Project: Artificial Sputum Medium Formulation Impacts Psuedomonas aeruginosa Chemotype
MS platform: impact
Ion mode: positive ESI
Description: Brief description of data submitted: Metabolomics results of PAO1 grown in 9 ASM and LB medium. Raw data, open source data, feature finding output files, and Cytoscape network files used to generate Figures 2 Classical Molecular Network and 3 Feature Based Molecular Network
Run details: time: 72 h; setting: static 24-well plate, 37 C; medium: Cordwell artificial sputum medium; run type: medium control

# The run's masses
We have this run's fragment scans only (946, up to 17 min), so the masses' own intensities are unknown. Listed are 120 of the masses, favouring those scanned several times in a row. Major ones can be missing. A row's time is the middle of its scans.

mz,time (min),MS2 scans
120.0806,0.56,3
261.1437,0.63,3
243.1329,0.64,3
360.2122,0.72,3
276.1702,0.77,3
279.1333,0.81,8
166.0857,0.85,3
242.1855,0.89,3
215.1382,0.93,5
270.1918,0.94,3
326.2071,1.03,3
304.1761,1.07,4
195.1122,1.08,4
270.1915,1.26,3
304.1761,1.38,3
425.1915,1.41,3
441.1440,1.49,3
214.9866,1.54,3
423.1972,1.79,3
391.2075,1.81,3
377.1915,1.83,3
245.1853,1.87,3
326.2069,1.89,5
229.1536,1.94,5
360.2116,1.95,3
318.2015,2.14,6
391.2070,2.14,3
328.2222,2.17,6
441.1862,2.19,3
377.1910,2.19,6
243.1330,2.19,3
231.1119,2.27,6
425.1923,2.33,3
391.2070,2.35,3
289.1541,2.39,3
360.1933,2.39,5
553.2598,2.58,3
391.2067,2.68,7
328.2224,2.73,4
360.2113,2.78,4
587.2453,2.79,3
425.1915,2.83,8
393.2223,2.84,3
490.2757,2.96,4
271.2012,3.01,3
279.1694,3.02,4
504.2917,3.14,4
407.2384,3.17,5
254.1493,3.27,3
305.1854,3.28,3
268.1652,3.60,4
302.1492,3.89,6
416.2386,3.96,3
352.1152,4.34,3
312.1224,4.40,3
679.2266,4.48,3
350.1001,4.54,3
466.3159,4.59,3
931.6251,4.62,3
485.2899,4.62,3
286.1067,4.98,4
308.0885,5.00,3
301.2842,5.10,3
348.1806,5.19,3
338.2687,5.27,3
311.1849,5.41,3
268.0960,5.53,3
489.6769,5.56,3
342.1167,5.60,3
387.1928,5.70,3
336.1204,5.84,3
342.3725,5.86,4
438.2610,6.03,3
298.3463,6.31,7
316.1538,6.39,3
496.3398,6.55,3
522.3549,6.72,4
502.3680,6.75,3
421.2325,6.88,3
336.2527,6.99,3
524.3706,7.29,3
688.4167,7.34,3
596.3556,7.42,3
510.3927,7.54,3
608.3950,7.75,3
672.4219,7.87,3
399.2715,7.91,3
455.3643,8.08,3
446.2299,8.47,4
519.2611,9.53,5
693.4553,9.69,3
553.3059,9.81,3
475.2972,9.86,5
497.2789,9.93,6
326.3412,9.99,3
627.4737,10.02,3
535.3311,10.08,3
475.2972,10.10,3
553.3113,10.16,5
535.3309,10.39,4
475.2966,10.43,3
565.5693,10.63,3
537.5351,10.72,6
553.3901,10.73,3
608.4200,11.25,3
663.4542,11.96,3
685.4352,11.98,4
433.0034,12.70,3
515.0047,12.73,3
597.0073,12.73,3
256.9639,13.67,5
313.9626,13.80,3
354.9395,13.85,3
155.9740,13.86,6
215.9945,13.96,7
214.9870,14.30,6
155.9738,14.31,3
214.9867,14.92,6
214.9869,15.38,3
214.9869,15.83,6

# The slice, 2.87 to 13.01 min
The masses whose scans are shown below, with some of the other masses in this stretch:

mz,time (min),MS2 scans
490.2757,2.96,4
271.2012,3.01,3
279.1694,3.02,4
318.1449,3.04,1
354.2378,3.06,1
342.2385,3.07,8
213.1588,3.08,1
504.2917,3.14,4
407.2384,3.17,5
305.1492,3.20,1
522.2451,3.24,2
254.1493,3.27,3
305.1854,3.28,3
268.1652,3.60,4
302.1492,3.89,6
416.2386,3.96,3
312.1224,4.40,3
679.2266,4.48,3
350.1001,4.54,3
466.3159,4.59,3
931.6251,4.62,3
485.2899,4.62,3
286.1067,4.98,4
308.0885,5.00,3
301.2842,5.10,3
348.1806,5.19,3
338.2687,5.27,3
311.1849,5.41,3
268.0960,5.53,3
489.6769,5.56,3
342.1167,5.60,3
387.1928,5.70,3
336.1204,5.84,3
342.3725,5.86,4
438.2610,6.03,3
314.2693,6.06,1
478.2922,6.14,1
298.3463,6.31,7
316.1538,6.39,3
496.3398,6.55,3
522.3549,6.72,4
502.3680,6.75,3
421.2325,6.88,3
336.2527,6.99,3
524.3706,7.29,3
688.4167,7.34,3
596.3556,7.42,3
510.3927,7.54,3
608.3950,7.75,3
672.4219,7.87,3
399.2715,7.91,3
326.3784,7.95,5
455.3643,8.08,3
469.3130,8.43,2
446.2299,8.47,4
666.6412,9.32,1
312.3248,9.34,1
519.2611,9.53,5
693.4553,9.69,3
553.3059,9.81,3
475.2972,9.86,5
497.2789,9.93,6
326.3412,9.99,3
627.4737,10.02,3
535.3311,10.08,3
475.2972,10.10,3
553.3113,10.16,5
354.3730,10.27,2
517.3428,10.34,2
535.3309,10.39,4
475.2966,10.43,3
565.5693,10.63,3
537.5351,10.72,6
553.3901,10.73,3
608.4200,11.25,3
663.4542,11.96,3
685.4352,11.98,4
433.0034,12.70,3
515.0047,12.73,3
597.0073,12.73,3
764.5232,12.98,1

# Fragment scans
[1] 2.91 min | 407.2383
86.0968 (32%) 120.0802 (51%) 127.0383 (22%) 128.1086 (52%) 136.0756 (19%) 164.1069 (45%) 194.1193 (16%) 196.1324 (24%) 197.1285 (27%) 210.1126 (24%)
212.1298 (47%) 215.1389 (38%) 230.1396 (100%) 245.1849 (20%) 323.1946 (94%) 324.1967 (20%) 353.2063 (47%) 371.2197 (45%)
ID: Best ion formula, uncertain: C18H35N2O8+.
Peaks:
  86.0968 = C5H12N+
  120.0802 = C8H10N+
  127.0383 = C6H7O3+
  136.0756 = C8H10NO+
  164.1069 = C10H14NO+
  196.1324 = C11H18NO2+
  197.1285 = C10H17N2O2+
  210.1126 = C11H16NO3+
  215.1389 = C10H19N2O3+
  230.1396 = C11H20NO4+
  245.1849 = C12H25N2O3+
  323.1946 = C17H27N2O4+
  353.2063 = C18H29N2O5+ loss of 3 H2O
  371.2197 = C18H31N2O6+ loss of 2 H2O

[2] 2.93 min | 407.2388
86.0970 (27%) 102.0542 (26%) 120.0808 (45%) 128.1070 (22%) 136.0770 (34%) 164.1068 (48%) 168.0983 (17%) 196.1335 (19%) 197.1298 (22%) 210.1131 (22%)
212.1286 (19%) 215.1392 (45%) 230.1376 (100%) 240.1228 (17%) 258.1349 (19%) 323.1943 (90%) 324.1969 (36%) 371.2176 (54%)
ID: Likely formula C18H34N2O8 ([M+H]+, ion C18H35N2O8+). A better scan would help confirm this.
Peaks:
  86.0970 = C5H12N+
  102.0542 = C4H8NO2+
  120.0808 = C8H10N+
  128.1070 = C7H14NO+
  164.1068 = C10H14NO+
  196.1335 = C11H18NO2+
  210.1131 = C11H16NO3+
  212.1286 = C11H18NO3+
  215.1392 = C10H19N2O3+
  230.1376 = C11H20NO4+
  258.1349 = C12H20NO5+
  323.1943 = C17H27N2O4+
  371.2176 = C18H31N2O6+ loss of 2 H2O

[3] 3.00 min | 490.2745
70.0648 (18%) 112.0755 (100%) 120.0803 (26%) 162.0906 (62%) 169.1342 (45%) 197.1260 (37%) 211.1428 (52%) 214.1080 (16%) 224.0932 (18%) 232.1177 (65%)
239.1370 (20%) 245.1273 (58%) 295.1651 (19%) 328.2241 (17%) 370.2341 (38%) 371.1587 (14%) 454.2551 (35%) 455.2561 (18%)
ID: Likely formula C22H39N3O9 ([M+H]+, ion C22H40N3O9+). Likely class: Carboxylic acids and derivatives.
Structure candidates for C22H39N3O9 [M+H]+, most likely first:
  CC(C)CC(NC(=O)C1CCCN1CC(=O)C(O)C(O)C(O)CO)C(=O)NC(C(=O)O)C(C)C (in silico): 6%
  CCC(C)C(NC(=O)C1CCCN1CC(=O)C(O)C(O)C(O)CO)C(=O)NC(C(=O)O)C(C)C (in silico): 3%
  CCC(C)C(NC(=O)C(NC(=O)C1CCCN1CC(=O)C(O)C(O)C(O)CO)C(C)C)C(=O)O (in silico): 3%
  none of these: 88%
Peaks:
  70.0648 = C4H8N+
  112.0755 = C6H10NO+
  120.0803 = C8H10N+
  162.0906 = C10H12NO+
  169.1342 = C9H17N2O+
  211.1428 = C11H19N2O2+
  214.1080 = C10H16NO4+
  232.1177 = C10H18NO5+
  239.1370 = C12H19N2O3+
  245.1273 = C14H17N2O2+
  295.1651 = C15H23N2O4+
  328.2241 = C16H30N3O4+
  370.2341 = C18H32N3O5+
  454.2551 = C22H36N3O7+ loss of 2 H2O

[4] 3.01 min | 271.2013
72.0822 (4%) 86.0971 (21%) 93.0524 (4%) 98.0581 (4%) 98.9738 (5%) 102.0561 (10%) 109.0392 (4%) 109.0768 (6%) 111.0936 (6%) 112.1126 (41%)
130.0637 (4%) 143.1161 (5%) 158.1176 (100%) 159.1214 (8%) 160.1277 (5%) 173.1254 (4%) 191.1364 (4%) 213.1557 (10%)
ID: Fragments with one fitting formula: 112.1126 C7H14N+, 109.0768 C6H9N2+, 86.0971 C5H12N+. Formula candidates: C14H27N2O3+, score 0.49. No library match.

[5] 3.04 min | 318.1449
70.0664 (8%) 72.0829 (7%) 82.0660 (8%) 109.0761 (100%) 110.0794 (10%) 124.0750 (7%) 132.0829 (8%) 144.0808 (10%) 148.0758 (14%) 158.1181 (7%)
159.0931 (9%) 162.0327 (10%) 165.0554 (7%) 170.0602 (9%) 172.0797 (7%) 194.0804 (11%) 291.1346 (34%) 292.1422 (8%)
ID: Best ion formula, uncertain: C16H20N3O4+.
Peaks:
  82.0660 = C5H8N+
  109.0761 = C6H9N2+
  124.0750 = C7H10NO+
  144.0808 = C10H10N+
  148.0758 = C9H10NO+
  158.1181 = C8H16NO2+
  165.0554 = C9H9O3+
  170.0602 = C11H8NO+
  194.0804 = C10H12NO3+
  291.1346 = C15H19N2O4+ loss of HCN

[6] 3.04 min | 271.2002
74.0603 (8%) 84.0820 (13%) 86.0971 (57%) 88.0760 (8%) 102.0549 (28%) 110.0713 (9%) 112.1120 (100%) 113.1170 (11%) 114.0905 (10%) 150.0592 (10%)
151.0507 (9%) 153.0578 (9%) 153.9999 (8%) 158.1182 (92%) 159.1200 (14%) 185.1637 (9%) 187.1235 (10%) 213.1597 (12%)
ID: [M+H]+ of C14H26N2O3; a weak lead is CC(C)CC(NC(C)C(=O)NC1CCCC1)C(=O)O or something close to it. Likely class: Carboxylic acids and derivatives. A better scan would help confirm this.
Structure candidates for C14H26N2O3 [M+H]+, most likely first:
  CC(C)CC(NC(C)C(=O)NC1CCCC1)C(=O)O: 36%
  CC(C)CC(NC(C)C(=O)N1CCCCC1)C(=O)O: 16%
  none of these: 48%
Peaks:
  74.0603 = C3H8NO+
  86.0971 = C5H12N+
  88.0760 = C4H10NO+
  102.0549 = C4H8NO2+
  112.1120 = C7H14N+
  114.0905 = C6H12NO+
  158.1182 = C8H16NO2+
  185.1637 = C10H21N2O+ loss of C4H6O2
  187.1235 = C12H15N2+
  213.1597 = C11H21N2O2+ loss of C3H6O

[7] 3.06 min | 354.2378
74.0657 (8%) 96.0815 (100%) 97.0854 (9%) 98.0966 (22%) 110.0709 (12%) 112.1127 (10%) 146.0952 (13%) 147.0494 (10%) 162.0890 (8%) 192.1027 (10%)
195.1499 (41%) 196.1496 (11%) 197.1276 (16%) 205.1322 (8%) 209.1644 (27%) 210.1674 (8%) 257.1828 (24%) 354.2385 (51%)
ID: Best ion formula, uncertain: C18H32N3O4+.
Peaks:
  96.0815 = C6H10N+
  98.0966 = C6H12N+
  110.0709 = C5H8N3+
  112.1127 = C7H14N+
  146.0952 = C10H12N+
  192.1027 = C11H14NO2+
  195.1499 = C11H19N2O+
  197.1276 = C10H17N2O2+
  205.1322 = C12H17N2O+
  209.1644 = C12H21N2O+
  354.2385 = precursor

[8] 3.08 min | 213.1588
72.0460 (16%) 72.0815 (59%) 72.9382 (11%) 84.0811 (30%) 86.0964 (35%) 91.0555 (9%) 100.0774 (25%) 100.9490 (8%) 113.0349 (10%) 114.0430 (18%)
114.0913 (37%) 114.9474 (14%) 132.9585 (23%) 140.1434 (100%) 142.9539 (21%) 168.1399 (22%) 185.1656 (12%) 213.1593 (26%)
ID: Composition C11H21N2O2+; not identified further. Likely class: Carboxylic acids and derivatives.
Peaks:
  72.0815 = C4H10N+
  84.0811 = C5H10N+
  86.0964 = C5H12N+
  113.0349 = C4H5N2O2+
  114.0913 = C6H12NO+ loss of C5H9NO
  140.1434 = C9H18N+ loss of C2H3NO2
  185.1656 = C10H21N2O+ loss of CO
  213.1593 = precursor

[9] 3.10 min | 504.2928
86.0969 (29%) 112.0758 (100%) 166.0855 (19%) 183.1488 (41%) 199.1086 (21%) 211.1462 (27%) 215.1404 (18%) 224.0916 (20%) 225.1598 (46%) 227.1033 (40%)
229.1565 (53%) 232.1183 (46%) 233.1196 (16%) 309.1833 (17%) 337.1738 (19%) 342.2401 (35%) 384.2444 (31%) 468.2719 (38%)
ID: Likely formula C23H41N3O9 ([M+H]+, ion C23H42N3O9+).
Peaks:
  86.0969 = C5H12N+
  112.0758 = C6H10NO+
  166.0855 = C9H12NO2+
  183.1488 = C10H19N2O+
  199.1086 = C9H15N2O3+
  211.1462 = C16H19+
  224.0916 = C11H14NO4+
  225.1598 = C12H21N2O2+
  227.1033 = C10H15N2O4+
  232.1183 = C10H18NO5+
  309.1833 = C21H25O2+
  468.2719 = C23H38N3O7+ loss of 2 H2O

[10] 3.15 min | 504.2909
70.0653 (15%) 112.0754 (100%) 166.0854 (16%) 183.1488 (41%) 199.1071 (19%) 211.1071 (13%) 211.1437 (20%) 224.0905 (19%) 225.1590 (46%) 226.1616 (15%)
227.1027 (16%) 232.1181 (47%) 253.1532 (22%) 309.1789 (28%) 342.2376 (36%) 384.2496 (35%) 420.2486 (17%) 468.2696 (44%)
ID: Likely formula C23H41N3O9 ([M+H]+, ion C23H42N3O9+).
Peaks:
  70.0653 = C4H8N+
  112.0754 = C6H10NO+
  166.0854 = C9H12NO2+
  183.1488 = C10H19N2O+
  199.1071 = C9H15N2O3+
  211.1071 = C10H15N2O3+
  211.1437 = C11H19N2O2+
  224.0905 = C11H14NO4+
  225.1590 = C12H21N2O2+
  227.1027 = C10H15N2O4+
  232.1181 = C10H18NO5+
  253.1532 = C13H21N2O3+
  309.1789 = C16H25N2O4+
  342.2376 = C17H32N3O4+
  384.2496 = C19H34N3O5+
  420.2486 = C22H34N3O5+
  468.2696 = C23H38N3O7+ loss of 2 H2O

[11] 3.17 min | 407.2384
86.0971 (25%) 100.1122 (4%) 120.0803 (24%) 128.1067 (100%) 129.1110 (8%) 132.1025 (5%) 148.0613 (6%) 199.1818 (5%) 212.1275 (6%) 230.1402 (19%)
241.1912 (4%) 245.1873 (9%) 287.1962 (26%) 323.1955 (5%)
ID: Likely formula C18H34N2O8 ([M+H]+, ion C18H35N2O8+). A better scan would help confirm this.
Peaks:
  86.0971 = C5H12N+
  100.1122 = C6H14N+
  120.0803 = C8H10N+
  128.1067 = C7H14NO+
  132.1025 = C6H14NO2+
  148.0613 = C5H10NO4+
  212.1275 = C11H18NO3+
  241.1912 = C13H25N2O2+
  245.1873 = C12H25N2O3+
  287.1962 = C14H27N2O4+
  323.1955 = C17H27N2O4+

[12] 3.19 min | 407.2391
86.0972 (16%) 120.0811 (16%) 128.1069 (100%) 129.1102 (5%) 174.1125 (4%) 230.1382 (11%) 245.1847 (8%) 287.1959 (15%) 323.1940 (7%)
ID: Likely formula C18H34N2O8 ([M+H]+, ion C18H35N2O8+). A better scan would help confirm this.
Peaks:
  86.0972 = C5H12N+
  120.0811 = C8H10N+
  128.1069 = C7H14NO+
  174.1125 = C8H16NO3+
  230.1382 = C11H20NO4+
  245.1847 = C12H25N2O3+
  287.1959 = C14H27N2O4+
  323.1940 = C17H27N2O4+

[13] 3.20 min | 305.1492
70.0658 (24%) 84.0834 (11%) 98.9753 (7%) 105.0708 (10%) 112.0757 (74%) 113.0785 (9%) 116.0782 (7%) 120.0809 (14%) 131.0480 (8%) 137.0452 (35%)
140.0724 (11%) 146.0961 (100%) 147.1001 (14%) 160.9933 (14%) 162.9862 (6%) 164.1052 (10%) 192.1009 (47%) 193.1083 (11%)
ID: Best ion formula, uncertain: C16H21N2O4+.
Peaks:
  70.0658 = C4H8N+
  105.0708 = C8H9+
  112.0757 = C6H10NO+
  120.0809 = C8H10N+
  131.0480 = C9H7O+
  146.0961 = C10H12N+
  192.1009 = C11H14NO2+

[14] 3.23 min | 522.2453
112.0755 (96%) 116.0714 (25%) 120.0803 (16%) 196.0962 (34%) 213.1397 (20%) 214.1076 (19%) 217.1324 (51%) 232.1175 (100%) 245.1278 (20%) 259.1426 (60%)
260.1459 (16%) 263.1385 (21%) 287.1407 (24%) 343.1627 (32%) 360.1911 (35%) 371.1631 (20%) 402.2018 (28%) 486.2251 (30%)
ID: Likely formula C25H35N3O9 ([M+H]+, ion C25H36N3O9+).
Structure candidates for C25H35N3O9 [M+H]+, most likely first:
  O=C(CN1CCCC1C(=O)NC(Cc1ccccc1)C(=O)N1CCCC1C(=O)O)C(O)C(O)C(O)CO (in silico): 16%
  none of these: 84%
Peaks:
  112.0755 = C6H10NO+
  116.0714 = C5H10NO2+
  120.0803 = C8H10N+
  196.0962 = C10H14NO3+
  213.1397 = C14H17N2+
  214.1076 = C10H16NO4+
  217.1324 = C13H17N2O+
  232.1175 = C10H18NO5+
  245.1278 = C14H17N2O2+
  259.1426 = C15H19N2O2+
  263.1385 = C14H19N2O3+
  343.1627 = C19H23N2O4+
  360.1911 = C19H26N3O4+
  402.2018 = C21H28N3O5+
  486.2251 = C25H32N3O7+ loss of 2 H2O

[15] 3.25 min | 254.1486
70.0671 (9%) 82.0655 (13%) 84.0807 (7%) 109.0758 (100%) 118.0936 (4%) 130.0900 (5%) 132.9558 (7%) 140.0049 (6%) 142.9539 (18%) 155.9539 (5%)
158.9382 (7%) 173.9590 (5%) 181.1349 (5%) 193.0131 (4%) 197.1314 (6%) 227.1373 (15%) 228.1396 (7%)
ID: Precursor loses HCN to 227.1373. Fragments with one fitting formula: 109.0758 C6H9N2+, 84.0807 C5H10N+, 82.0655 C5H8N+. Formula: undetermined. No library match.

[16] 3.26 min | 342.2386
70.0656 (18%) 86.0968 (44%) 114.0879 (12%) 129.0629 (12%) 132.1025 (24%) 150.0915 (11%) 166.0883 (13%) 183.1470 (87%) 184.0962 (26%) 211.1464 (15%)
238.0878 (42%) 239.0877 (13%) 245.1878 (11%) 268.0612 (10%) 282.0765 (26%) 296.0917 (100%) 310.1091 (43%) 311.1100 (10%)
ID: Best ion formula, uncertain: C17H32N3O4+. Some main peaks are unassigned, so the spectrum may be mixed.

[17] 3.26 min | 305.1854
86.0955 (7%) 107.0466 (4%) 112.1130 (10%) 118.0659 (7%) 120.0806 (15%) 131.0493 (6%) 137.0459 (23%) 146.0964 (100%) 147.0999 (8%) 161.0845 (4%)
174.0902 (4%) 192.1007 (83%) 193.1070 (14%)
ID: Likely formula C17H24N2O3 ([M+H]+, ion C17H25N2O3+). Likely class: Carboxylic acids and derivatives.
Structure candidates for C17H24N2O3 [M+H]+, most likely first:
  CC(NC(Cc1ccccc1)C(=O)O)C(=O)NC1CCCC1 (in silico): 18%
  none of these: 82%
Peaks:
  86.0955 = C5H12N+
  112.1130 = C7H14N+
  118.0659 = C8H8N+
  120.0806 = C8H10N+
  131.0493 = C9H7O+
  146.0964 = C10H12N+
  174.0902 = C11H12NO+
  192.1007 = C11H14NO2+

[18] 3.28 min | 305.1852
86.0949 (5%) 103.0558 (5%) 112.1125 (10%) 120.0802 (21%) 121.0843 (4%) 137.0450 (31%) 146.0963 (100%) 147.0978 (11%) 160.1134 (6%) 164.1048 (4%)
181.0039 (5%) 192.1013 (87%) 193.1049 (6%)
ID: Likely formula C17H24N2O3 ([M+H]+, ion C17H25N2O3+). Likely class: Carboxylic acids and derivatives.
Structure candidates for C17H24N2O3 [M+H]+, most likely first:
  CC(NC(Cc1ccccc1)C(=O)O)C(=O)NC1CCCC1 (in silico): 18%
  none of these: 82%
Peaks:
  112.1125 = C7H14N+
  120.0802 = C8H10N+
  146.0963 = C10H12N+
  192.1013 = C11H14NO2+

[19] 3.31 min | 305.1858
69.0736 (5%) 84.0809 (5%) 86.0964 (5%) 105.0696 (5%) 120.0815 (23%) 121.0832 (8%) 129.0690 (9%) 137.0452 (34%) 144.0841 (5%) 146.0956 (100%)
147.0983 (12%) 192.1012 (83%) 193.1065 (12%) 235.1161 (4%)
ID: Likely formula C17H24N2O3 ([M+H]+, ion C17H25N2O3+). Likely class: Carboxylic acids and derivatives.
Structure candidates for C17H24N2O3 [M+H]+, most likely first:
  CC(NC(Cc1ccccc1)C(=O)O)C(=O)NC1CCCC1 (in silico): 18%
  none of these: 82%
Peaks:
  84.0809 = C5H10N+
  86.0964 = C5H12N+
  105.0696 = C8H9+
  120.0815 = C8H10N+
  129.0690 = C10H9+
  146.0956 = C10H12N+
  192.1012 = C11H14NO2+

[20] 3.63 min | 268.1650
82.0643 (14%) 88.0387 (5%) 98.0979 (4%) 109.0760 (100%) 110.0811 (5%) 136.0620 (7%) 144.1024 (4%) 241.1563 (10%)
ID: Best ion formula, uncertain: C13H22N3O3+.
Peaks:
  82.0643 = C5H8N+
  88.0387 = C3H6NO2+
  109.0760 = C6H9N2+
  144.1024 = C7H14NO2+

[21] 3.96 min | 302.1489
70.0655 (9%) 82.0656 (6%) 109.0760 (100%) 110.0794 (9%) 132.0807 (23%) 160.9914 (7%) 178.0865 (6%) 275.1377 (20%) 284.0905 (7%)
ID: Likely formula C16H19N3O3 ([M+H]+, ion C16H20N3O3+). Likely class: Carboxylic acids and derivatives.
Structure candidates for C16H19N3O3 [M+H]+, most likely first:
  N#CCN1CCCC1C(=O)NC(Cc1ccccc1)C(=O)O (in silico): 22%
  none of these: 78%
Peaks:
  70.0655 = C4H8N+
  82.0656 = C5H8N+
  109.0760 = C6H9N2+
  132.0807 = C9H10N+
  178.0865 = C10H12NO2+
  275.1377 = C15H19N2O3+ loss of HCN

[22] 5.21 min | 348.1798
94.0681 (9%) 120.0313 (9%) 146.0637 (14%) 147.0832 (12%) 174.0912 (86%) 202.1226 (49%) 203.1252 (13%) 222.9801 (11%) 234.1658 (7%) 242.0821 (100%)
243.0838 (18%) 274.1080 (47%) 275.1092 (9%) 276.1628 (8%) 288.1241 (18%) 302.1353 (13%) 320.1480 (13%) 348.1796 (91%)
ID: Precursor loses C2H4 to 320.1480, C6H10O4 to 202.1226. Formula: undetermined. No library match.

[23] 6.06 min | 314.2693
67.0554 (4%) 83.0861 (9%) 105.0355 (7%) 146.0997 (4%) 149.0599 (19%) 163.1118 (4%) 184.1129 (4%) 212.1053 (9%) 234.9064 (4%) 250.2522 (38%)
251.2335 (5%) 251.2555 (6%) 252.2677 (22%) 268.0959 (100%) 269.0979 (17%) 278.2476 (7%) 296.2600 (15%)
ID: Composition C18H36NO3+; not identified further. Some main peaks are unassigned, so the spectrum may be mixed.

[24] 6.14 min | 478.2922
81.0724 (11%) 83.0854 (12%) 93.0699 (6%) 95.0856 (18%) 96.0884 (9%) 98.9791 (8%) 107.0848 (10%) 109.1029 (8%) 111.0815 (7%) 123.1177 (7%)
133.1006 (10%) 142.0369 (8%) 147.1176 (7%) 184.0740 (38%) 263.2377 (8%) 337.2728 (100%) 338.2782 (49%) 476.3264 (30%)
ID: Composition C23H45NO7P+; not identified further. Likely class: Glycerophospholipids.
Peaks:
  83.0854 = C6H11+
  93.0699 = C7H9+
  95.0856 = C7H11+
  107.0848 = C8H11+
  111.0815 = C7H11O+
  123.1177 = C9H15+
  133.1006 = C10H13+
  147.1176 = C11H15+
  263.2377 = C18H31O+
  337.2728 = C21H37O3+

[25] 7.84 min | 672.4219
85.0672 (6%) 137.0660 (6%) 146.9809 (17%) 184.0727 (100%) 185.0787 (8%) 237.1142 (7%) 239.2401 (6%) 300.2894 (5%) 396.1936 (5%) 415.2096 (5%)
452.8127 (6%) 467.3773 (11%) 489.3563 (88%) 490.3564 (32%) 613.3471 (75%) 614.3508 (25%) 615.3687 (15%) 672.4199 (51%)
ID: Composition C33H64NNaO9P+; not identified further. Likely class: Glycerophospholipids.
Peaks:
  146.9809 = C2H5NaO4P+
  300.2894 = C18H38NO2+
  415.2096 = C17H36O9P+
  613.3471 = C30H55NaO9P+ loss of C3H9N
  672.4199 = precursor

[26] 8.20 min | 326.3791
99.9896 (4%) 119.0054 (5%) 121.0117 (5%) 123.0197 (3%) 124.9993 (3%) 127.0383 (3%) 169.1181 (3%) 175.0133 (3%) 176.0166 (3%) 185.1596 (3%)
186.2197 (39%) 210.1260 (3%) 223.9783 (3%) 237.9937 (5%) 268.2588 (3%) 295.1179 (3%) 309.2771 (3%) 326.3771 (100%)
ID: [M]+ of C22H48N; a weak lead is Didecyl-dimethylammonium, CCCCCCCCCC[N+](C)(C)CCCCCCCCCC or something close to it. Likely class: Organonitrogen compounds.
Structure candidates for C22H48N [M]+, most likely first:
  Didecyl-dimethylammonium, CCCCCCCCCC[N+](C)(C)CCCCCCCCCC: 33%
  none of these: 67%
Peaks:
  186.2197 = C12H28N+
  326.3771 = precursor

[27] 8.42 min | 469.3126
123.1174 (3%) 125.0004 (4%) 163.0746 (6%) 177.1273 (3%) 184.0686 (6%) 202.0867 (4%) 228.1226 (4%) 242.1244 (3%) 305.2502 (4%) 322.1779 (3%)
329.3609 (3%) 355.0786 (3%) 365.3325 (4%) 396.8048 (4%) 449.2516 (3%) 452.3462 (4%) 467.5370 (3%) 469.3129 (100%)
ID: Best ion formula, uncertain: C24H46NaO7+. This ion alone may not settle the call.

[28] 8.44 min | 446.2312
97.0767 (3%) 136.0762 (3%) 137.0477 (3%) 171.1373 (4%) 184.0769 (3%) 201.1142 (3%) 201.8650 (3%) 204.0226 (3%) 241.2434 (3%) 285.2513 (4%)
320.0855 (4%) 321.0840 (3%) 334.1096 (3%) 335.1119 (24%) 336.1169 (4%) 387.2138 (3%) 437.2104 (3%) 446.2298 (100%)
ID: Fragments with one fitting formula: 136.0762 C8H10NO+, 97.0767 C5H9N2+. Formula: undetermined. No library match.

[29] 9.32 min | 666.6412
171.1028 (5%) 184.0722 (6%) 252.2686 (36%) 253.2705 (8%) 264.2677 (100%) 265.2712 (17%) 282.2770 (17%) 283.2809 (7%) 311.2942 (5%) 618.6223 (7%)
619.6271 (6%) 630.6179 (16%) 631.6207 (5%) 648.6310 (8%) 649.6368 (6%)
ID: Likely formula C42H83NO4 ([M+H]+, ion C42H84NO4+). Likely class: Organooxygen compounds.
Peaks:
  252.2686 = C17H34N+
  264.2677 = C18H34N+
  282.2770 = C18H36NO+
  311.2942 = C20H39O2+
  630.6179 = C42H80NO2+ loss of 2 H2O
  648.6310 = C42H82NO3+ loss of H2O

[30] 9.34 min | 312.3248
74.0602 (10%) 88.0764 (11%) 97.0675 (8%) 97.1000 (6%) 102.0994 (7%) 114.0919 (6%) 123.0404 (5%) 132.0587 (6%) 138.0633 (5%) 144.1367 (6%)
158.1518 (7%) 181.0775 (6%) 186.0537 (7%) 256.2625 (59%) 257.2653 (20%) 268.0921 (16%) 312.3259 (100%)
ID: Likely formula C20H41NO ([M+H]+, ion C20H42NO+).
Peaks:
  74.0602 = C3H8NO+
  88.0764 = C4H10NO+
  97.1000 = C7H13+
  114.0919 = C6H12NO+
  144.1367 = C8H18NO+
  256.2625 = C16H34NO+ loss of C4H8
  312.3259 = precursor

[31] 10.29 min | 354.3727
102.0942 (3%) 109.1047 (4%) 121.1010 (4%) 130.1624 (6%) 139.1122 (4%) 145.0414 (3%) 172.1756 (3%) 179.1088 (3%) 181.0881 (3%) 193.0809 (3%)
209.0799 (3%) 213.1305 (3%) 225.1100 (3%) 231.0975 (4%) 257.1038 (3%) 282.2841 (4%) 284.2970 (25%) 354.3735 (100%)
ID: Composition C23H48NO+; not identified further.

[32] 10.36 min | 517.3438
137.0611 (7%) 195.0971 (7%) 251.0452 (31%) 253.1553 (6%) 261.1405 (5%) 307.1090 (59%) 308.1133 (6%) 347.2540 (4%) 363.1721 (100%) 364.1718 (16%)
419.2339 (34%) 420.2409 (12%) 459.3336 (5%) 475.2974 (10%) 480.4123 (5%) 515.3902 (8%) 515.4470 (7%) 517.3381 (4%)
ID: Likely formula C31H49O4P ([M+H]+, ion C31H50O4P+). Likely class: Organic phosphoric acids and derivatives.
Structure candidates for C31H49O4P [M+H]+, most likely first:
  CC(C)OP(=O)(Oc1ccc(C(C)(C)C)cc1C(C)(C)C)Oc1ccc(C(C)(C)C)cc1C(C)(C)C (in silico): 14%
  CCCOP(=O)(Oc1ccc(C(C)(C)C)cc1C(C)(C)C)Oc1ccc(C(C)(C)C)cc1C(C)(C)C (in silico): 6%
  none of these: 80%
Peaks:
  251.0452 = C12H12O4P+
  253.1553 = C11H26O4P+
  307.1090 = C16H20O4P+
  363.1721 = C20H28O4P+
  419.2339 = C24H36O4P+ loss of C7H14
  475.2974 = C28H44O4P+ loss of C3H6
  517.3381 = precursor

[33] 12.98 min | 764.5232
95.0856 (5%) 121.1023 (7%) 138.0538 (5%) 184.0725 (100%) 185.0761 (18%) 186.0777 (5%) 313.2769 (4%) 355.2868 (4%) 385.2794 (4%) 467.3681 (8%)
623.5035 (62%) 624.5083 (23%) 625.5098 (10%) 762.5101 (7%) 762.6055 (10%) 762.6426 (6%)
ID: Composition C43H75NO8P+; not identified further. Likely class: Glycerophospholipids.
Peaks:
  95.0856 = C7H11+
  138.0538 = C7H8NO2+
  184.0725 = C5H15NO4P+
  623.5035 = C41H67O4+

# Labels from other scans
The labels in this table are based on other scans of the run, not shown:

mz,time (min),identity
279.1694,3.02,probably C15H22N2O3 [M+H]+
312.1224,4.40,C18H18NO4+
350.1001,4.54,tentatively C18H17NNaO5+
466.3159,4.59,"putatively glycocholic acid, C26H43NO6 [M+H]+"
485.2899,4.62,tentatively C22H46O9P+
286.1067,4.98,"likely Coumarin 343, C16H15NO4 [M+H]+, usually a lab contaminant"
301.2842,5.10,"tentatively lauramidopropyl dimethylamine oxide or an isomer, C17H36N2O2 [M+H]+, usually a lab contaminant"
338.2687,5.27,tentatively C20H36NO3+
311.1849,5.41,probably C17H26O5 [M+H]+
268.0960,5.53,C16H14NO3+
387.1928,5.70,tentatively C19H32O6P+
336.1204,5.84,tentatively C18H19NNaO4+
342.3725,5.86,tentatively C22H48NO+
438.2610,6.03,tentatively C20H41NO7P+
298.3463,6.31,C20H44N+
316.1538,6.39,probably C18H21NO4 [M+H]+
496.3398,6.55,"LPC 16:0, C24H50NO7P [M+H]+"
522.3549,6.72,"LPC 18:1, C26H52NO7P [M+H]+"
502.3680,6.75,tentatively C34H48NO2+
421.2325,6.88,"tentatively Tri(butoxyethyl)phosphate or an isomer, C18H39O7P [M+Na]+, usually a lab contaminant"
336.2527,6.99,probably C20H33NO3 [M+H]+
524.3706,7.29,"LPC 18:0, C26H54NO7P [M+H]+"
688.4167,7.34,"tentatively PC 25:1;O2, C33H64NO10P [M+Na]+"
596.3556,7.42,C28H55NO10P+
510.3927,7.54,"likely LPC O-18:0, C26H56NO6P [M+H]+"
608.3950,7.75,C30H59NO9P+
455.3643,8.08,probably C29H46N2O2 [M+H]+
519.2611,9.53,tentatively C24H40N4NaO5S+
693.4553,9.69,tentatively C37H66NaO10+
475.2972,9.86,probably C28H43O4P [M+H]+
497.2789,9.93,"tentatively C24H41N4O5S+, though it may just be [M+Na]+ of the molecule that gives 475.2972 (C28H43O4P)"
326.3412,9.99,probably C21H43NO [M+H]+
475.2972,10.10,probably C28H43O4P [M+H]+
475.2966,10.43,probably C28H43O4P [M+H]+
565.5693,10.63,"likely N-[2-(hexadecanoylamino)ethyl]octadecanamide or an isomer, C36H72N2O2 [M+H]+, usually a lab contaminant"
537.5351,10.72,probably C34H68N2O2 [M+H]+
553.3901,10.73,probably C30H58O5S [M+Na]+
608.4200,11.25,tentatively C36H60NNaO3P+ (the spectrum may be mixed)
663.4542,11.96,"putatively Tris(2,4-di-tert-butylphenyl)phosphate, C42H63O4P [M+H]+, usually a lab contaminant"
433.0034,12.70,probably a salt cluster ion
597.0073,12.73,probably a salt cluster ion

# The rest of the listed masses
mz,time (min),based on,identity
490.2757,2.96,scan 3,probably C22H39N3O9 [M+H]+
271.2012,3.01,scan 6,"tentatively CC(C)CC(NC(C)C(=O)NC1CCCC1)C(=O)O or an isomer, C14H26N2O3 [M+H]+"
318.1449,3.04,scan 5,tentatively C16H20N3O4+
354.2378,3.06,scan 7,tentatively C18H32N3O4+
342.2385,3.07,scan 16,tentatively C17H32N3O4+ (the spectrum may be mixed)
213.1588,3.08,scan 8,C11H21N2O2+
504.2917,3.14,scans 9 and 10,probably C23H41N3O9 [M+H]+
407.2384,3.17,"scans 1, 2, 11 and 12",probably C18H34N2O8 [M+H]+
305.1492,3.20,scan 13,tentatively C16H21N2O4+
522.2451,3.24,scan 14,probably C25H35N3O9 [M+H]+
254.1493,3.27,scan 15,unknown
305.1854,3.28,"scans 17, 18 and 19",probably C17H24N2O3 [M+H]+
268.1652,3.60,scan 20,tentatively C13H22N3O3+
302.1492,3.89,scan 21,probably C16H19N3O3 [M+H]+
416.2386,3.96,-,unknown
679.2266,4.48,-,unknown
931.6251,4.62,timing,probably [2M+H]+ of the molecule that gives 466.3159 (putatively glycocholic acid)
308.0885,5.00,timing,"probably [M+Na]+ of the molecule that gives 286.1067 (likely Coumarin 343), usually a lab contaminant"
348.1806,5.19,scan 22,unknown
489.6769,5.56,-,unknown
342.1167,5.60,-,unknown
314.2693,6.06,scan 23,probably C18H36NO3+ (the spectrum may be mixed)
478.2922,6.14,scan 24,C23H45NO7P+
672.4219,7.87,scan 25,C33H64NNaO9P+
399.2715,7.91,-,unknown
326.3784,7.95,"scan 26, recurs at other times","tentatively Didecyl-dimethylammonium or an isomer, C22H48N [M]+, usually a lab contaminant (perhaps background, or a peak's tail)"
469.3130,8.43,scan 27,tentatively C24H46NaO7+
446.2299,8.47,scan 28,unknown
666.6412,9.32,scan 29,probably C42H83NO4 [M+H]+
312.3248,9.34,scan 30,probably C20H41NO [M+H]+
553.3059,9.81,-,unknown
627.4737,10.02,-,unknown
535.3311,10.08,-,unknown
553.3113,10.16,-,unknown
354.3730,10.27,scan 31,probably C23H48NO+
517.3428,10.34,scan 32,probably C31H49O4P [M+H]+
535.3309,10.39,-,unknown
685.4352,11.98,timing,"probably [M+Na]+ of the molecule that gives 663.4542 (putatively Tris(2,4-di-tert-butylphenyl)phosphate), usually a lab contaminant"
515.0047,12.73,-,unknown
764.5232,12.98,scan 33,C43H75NO8P+

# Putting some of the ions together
- At 4.59 min, 2 masses probably come from one molecule, putatively glycocholic acid (C26H43NO6): 466.3159 [M+H]+ and 931.6251 [2M+H]+.
- At 4.98 min, 2 masses probably come from one molecule, likely Coumarin 343 (C16H15NO4), usually a lab contaminant: 286.1067 [M+H]+ and 308.0885 [M+Na]+.
- At 11.96 min, 2 masses probably come from one molecule, putatively Tris(2,4-di-tert-butylphenyl)phosphate (C42H63O4P), usually a lab contaminant: 663.4542 [M+H]+ and 685.4352 [M+Na]+.